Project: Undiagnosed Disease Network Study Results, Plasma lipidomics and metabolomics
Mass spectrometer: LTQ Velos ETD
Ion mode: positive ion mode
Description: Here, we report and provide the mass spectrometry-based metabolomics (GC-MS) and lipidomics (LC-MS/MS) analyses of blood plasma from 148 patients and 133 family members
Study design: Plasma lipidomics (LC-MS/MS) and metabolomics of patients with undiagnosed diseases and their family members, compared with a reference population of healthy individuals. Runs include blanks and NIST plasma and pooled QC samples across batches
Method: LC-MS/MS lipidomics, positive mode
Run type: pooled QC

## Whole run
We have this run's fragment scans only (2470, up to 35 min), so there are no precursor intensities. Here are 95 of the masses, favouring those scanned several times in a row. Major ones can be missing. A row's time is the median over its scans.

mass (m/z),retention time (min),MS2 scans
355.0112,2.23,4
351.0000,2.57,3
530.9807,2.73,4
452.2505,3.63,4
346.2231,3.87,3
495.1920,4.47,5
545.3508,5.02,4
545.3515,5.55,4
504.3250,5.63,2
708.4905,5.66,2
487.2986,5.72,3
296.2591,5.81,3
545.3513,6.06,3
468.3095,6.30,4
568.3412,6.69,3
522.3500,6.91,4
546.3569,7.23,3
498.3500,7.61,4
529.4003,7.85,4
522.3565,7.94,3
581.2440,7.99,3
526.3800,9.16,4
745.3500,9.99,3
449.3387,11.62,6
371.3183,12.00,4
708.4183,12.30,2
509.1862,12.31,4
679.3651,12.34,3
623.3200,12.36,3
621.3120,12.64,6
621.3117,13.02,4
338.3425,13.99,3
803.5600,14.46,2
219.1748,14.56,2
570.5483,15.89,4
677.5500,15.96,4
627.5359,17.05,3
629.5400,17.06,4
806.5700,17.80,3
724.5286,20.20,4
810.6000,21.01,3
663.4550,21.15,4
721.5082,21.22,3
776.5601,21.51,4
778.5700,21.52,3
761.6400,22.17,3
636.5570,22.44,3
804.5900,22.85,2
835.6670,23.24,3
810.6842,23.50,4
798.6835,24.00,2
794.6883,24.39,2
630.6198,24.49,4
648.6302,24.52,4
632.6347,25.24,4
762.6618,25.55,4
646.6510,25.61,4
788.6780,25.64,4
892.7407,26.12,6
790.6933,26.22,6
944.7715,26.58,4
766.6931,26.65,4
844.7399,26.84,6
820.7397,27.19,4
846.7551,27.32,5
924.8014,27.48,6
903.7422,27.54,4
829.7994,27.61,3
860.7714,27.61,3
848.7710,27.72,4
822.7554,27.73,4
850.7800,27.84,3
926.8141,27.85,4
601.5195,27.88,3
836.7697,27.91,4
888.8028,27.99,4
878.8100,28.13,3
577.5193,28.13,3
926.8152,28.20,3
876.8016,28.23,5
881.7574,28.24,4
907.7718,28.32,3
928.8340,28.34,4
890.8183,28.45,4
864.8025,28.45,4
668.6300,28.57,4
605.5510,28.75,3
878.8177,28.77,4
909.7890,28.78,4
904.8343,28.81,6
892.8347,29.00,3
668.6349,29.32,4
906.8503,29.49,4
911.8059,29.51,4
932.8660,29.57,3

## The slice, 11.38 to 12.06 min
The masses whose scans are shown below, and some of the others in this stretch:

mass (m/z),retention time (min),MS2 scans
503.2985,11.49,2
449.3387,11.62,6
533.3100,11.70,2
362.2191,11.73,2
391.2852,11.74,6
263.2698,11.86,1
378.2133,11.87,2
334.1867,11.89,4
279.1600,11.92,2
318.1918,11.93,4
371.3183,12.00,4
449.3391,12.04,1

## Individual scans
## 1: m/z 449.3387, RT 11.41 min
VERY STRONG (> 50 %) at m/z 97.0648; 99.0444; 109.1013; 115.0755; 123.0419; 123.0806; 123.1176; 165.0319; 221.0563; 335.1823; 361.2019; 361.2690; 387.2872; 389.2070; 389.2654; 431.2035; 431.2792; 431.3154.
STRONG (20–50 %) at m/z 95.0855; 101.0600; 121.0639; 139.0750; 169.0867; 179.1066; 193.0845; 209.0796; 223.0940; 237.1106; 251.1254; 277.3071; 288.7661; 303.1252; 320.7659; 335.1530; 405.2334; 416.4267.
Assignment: Best ion formula, uncertain: C26H45N2O4+. This scan alone may not settle the call.

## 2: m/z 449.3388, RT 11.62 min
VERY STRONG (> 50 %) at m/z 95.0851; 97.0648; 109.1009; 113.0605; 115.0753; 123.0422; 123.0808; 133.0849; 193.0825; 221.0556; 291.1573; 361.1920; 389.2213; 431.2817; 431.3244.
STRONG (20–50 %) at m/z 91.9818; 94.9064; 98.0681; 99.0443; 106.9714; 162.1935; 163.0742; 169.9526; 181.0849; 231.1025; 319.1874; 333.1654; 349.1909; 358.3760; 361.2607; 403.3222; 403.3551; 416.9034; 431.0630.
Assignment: Best ion formula, uncertain: C26H45N2O4+. This scan alone may not settle the call.

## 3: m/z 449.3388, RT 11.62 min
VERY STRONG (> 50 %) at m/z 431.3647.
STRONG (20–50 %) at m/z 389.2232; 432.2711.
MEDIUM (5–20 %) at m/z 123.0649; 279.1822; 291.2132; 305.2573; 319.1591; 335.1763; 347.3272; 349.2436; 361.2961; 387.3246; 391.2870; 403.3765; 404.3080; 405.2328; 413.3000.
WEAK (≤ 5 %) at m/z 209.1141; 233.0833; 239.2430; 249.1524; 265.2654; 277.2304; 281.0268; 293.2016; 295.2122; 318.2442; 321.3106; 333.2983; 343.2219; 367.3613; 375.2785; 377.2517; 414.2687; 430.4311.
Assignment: Best ion formula, uncertain: C26H45N2O4+. This scan alone may not settle the call.

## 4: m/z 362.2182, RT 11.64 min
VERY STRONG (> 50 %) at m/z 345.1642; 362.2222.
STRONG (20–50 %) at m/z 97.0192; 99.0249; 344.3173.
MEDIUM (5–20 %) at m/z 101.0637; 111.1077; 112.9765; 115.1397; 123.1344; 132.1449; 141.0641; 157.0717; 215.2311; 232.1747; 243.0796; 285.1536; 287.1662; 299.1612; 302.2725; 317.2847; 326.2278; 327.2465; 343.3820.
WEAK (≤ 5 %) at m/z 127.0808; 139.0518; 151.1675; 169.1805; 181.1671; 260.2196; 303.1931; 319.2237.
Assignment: Composition C17H32NO7+; not identified further. This scan alone may not settle the call.

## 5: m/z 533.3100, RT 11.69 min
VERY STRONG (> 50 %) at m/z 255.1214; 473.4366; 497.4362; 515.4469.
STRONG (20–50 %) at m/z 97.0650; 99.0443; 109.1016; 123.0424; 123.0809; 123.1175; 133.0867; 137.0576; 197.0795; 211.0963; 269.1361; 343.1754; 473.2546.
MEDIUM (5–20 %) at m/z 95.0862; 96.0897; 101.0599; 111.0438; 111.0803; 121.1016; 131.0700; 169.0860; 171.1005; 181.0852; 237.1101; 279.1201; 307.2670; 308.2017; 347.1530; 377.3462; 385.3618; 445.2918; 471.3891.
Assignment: Best ion formula, uncertain: C30H45O8+. This scan alone may not settle the call.

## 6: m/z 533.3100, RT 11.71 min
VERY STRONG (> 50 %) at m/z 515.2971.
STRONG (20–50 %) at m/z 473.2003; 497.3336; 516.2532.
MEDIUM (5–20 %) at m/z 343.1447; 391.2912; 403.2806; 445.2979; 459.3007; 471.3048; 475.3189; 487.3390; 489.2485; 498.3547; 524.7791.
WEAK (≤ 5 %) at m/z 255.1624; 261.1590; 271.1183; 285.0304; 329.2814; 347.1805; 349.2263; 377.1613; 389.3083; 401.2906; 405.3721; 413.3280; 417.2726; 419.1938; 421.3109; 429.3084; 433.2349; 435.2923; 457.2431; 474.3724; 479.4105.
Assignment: Best ion formula, uncertain: C28H46NaO8+.

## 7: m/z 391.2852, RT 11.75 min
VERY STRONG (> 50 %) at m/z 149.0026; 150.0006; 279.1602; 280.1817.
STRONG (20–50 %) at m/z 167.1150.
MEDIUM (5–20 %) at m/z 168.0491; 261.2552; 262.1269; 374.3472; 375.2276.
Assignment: Best ion formula, uncertain: C24H39O4+. This scan alone may not settle the call. Some main peaks are unassigned, so the spectrum may be mixed.

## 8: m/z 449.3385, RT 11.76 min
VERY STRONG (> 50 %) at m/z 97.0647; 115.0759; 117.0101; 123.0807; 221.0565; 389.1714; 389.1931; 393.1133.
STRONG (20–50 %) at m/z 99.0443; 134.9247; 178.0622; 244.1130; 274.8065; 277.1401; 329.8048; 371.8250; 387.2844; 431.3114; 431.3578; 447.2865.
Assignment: Best ion formula, uncertain: C26H45N2O4+. This scan alone may not settle the call.

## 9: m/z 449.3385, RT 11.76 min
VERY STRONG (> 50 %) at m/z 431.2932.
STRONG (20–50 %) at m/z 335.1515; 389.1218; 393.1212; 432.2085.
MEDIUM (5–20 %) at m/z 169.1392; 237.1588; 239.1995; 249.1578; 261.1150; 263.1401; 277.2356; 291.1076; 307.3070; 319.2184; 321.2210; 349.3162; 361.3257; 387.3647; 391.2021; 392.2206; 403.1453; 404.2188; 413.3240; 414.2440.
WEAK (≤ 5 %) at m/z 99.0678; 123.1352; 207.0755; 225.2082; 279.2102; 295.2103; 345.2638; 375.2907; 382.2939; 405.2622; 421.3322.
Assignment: Best ion formula, uncertain: C26H45N2O4+. This scan alone may not settle the call. Some main peaks are unassigned, so the spectrum may be mixed.

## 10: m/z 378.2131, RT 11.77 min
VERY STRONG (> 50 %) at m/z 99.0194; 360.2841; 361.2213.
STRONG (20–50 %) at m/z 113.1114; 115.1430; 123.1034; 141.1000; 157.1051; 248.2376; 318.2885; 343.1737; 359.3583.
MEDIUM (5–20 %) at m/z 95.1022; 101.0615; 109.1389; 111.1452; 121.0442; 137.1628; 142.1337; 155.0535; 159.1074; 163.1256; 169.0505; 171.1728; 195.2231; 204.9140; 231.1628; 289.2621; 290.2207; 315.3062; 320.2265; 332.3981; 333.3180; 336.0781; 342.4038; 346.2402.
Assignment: By mass alone: 142.1337 C7H16N3+, 99.0194 C3H3N2O2+.

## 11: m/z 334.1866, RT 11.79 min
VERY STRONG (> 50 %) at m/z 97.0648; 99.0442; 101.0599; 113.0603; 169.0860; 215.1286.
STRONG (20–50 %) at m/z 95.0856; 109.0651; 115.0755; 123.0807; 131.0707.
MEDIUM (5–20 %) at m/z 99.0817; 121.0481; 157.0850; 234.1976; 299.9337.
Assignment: Best ion formula, uncertain: C15H28NO7+. This spectrum alone may not be enough to confirm it. Estimated probability 0.81.
Peaks:
95.0856 C7H11+
97.0648 C6H9O+
99.0442 C5H7O2+
101.0599 C5H9O2+
109.0651 C7H9O+
113.0603 C6H9O2+
115.0755 C6H11O2+
123.0807 C8H11O+
131.0707 C6H11O3+
169.0860 C9H13O3+
215.1286 C11H19O4+

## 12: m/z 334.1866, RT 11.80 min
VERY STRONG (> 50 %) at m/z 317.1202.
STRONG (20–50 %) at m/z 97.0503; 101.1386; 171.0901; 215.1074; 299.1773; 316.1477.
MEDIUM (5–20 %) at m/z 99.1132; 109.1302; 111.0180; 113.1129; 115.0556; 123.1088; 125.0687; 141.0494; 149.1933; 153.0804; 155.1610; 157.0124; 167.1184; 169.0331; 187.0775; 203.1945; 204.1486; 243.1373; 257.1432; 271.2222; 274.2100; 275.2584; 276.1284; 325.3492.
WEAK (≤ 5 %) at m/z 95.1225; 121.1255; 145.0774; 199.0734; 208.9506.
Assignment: By mass alone: 167.1184 C9H15N2O+, 97.0503 C3H5N4+.

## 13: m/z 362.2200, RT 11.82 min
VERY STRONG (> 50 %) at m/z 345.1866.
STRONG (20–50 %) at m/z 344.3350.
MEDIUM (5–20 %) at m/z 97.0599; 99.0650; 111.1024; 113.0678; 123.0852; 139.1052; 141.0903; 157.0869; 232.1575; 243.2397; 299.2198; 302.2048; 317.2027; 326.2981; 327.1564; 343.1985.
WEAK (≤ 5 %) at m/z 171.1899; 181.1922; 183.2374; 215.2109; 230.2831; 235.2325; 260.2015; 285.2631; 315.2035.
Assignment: Best ion formula, uncertain: C17H32NO7+. This scan alone may not settle the call.

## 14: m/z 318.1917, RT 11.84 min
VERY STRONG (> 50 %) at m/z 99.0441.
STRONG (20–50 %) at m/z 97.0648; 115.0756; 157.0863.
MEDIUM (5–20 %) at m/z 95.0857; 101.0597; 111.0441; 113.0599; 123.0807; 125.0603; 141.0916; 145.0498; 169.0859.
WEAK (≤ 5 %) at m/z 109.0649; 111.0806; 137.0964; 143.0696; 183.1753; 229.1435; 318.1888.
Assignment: C15H28NO6+; most likely C15H24O6 as [M+NH4]+. No structure assigned. Estimated probability 0.88.
Peaks:
95.0857 C7H11+
97.0648 C6H9O+
99.0441 C5H7O2+
101.0597 C5H9O2+
111.0441 C6H7O2+
113.0599 C6H9O2+
115.0756 C6H11O2+
123.0807 C8H11O+
125.0603 C7H9O2+
141.0916 C8H13O2+
145.0498 C6H9O4+
157.0863 C8H13O3+
169.0859 C9H13O3+
318.1888 precursor
Ranked candidates for C15H24O6 [M+NH4]+:
CC=COC1C(C2COC(C)(C)O2)OC2OC(C)(C)OC21, p=11%
something else, p=89%

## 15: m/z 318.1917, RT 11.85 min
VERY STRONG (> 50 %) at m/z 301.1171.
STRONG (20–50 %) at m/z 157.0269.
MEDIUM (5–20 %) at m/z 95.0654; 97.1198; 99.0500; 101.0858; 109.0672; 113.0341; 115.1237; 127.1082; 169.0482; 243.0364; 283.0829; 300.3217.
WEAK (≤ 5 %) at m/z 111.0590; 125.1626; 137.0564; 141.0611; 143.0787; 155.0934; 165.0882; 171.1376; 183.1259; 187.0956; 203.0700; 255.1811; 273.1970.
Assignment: Composition C15H28NO6+; not identified further. This scan alone may not settle the call. Some main peaks are unassigned, so the spectrum may be mixed.

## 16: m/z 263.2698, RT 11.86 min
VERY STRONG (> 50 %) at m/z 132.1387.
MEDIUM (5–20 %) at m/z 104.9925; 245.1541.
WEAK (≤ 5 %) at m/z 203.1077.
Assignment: Best ion formula, uncertain: C14H35N2O2+. Estimated probability 0.74.
Peaks:
132.1387 C7H18NO+

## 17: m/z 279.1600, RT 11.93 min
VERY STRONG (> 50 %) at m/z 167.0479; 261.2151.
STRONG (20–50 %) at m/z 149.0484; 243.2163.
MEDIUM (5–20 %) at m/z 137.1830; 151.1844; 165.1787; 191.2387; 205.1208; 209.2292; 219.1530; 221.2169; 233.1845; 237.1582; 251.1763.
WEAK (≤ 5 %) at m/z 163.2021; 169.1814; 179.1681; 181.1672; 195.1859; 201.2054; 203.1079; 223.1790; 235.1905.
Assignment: Best ion formula, uncertain: C16H23O4+. This scan alone may not settle the call. Some main peaks are unassigned, so the spectrum may be mixed.

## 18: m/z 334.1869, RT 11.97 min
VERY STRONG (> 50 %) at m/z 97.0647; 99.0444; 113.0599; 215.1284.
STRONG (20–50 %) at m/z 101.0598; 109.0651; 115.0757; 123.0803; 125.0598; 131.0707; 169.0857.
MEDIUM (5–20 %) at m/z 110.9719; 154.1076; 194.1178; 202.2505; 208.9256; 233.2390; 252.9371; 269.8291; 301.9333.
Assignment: Best ion formula, uncertain: C15H28NO7+. This spectrum alone may not be enough to confirm it. Estimated probability 0.80.
Peaks:
97.0647 C6H9O+
99.0444 C5H7O2+
101.0598 C5H9O2+
109.0651 C7H9O+
113.0599 C6H9O2+
115.0757 C6H11O2+
123.0803 C8H11O+
125.0598 C7H9O2+
131.0707 C6H11O3+
169.0857 C9H13O3+
215.1284 C11H19O4+

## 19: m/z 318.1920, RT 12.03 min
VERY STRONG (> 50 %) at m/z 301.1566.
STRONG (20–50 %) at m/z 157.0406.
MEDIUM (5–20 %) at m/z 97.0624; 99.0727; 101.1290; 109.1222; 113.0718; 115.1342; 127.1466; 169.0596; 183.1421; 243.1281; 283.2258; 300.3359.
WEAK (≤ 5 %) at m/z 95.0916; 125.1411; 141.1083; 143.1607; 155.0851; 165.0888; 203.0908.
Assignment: Composition C15H28NO6+; not identified further. This scan alone may not settle the call. Some main peaks are unassigned, so the spectrum may be mixed.

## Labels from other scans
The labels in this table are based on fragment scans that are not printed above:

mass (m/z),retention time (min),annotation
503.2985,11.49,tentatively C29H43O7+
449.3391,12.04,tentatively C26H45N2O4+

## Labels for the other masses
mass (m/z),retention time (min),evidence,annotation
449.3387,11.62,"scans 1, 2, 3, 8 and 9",tentatively C26H45N2O4+
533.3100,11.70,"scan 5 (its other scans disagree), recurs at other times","tentatively C30H45O8+ (perhaps background, or a peak's tail)"
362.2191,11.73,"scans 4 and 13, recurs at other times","probably C17H32NO7+ (perhaps background, or a peak's tail)"
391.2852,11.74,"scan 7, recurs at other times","tentatively C24H39O4+ (the spectrum may be mixed) (perhaps background, or a peak's tail)"
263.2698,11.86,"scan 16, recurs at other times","tentatively C14H35N2O2+ (perhaps background, or a peak's tail)"
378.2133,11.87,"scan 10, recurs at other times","no label (perhaps background, or a peak's tail)"
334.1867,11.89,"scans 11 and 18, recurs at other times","tentatively C15H28NO7+ (perhaps background, or a peak's tail)"
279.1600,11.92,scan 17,tentatively C16H23O4+ (the spectrum may be mixed)
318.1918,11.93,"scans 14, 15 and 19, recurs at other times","probably C15H24O6 [M+NH4]+ (perhaps background, or a peak's tail)"
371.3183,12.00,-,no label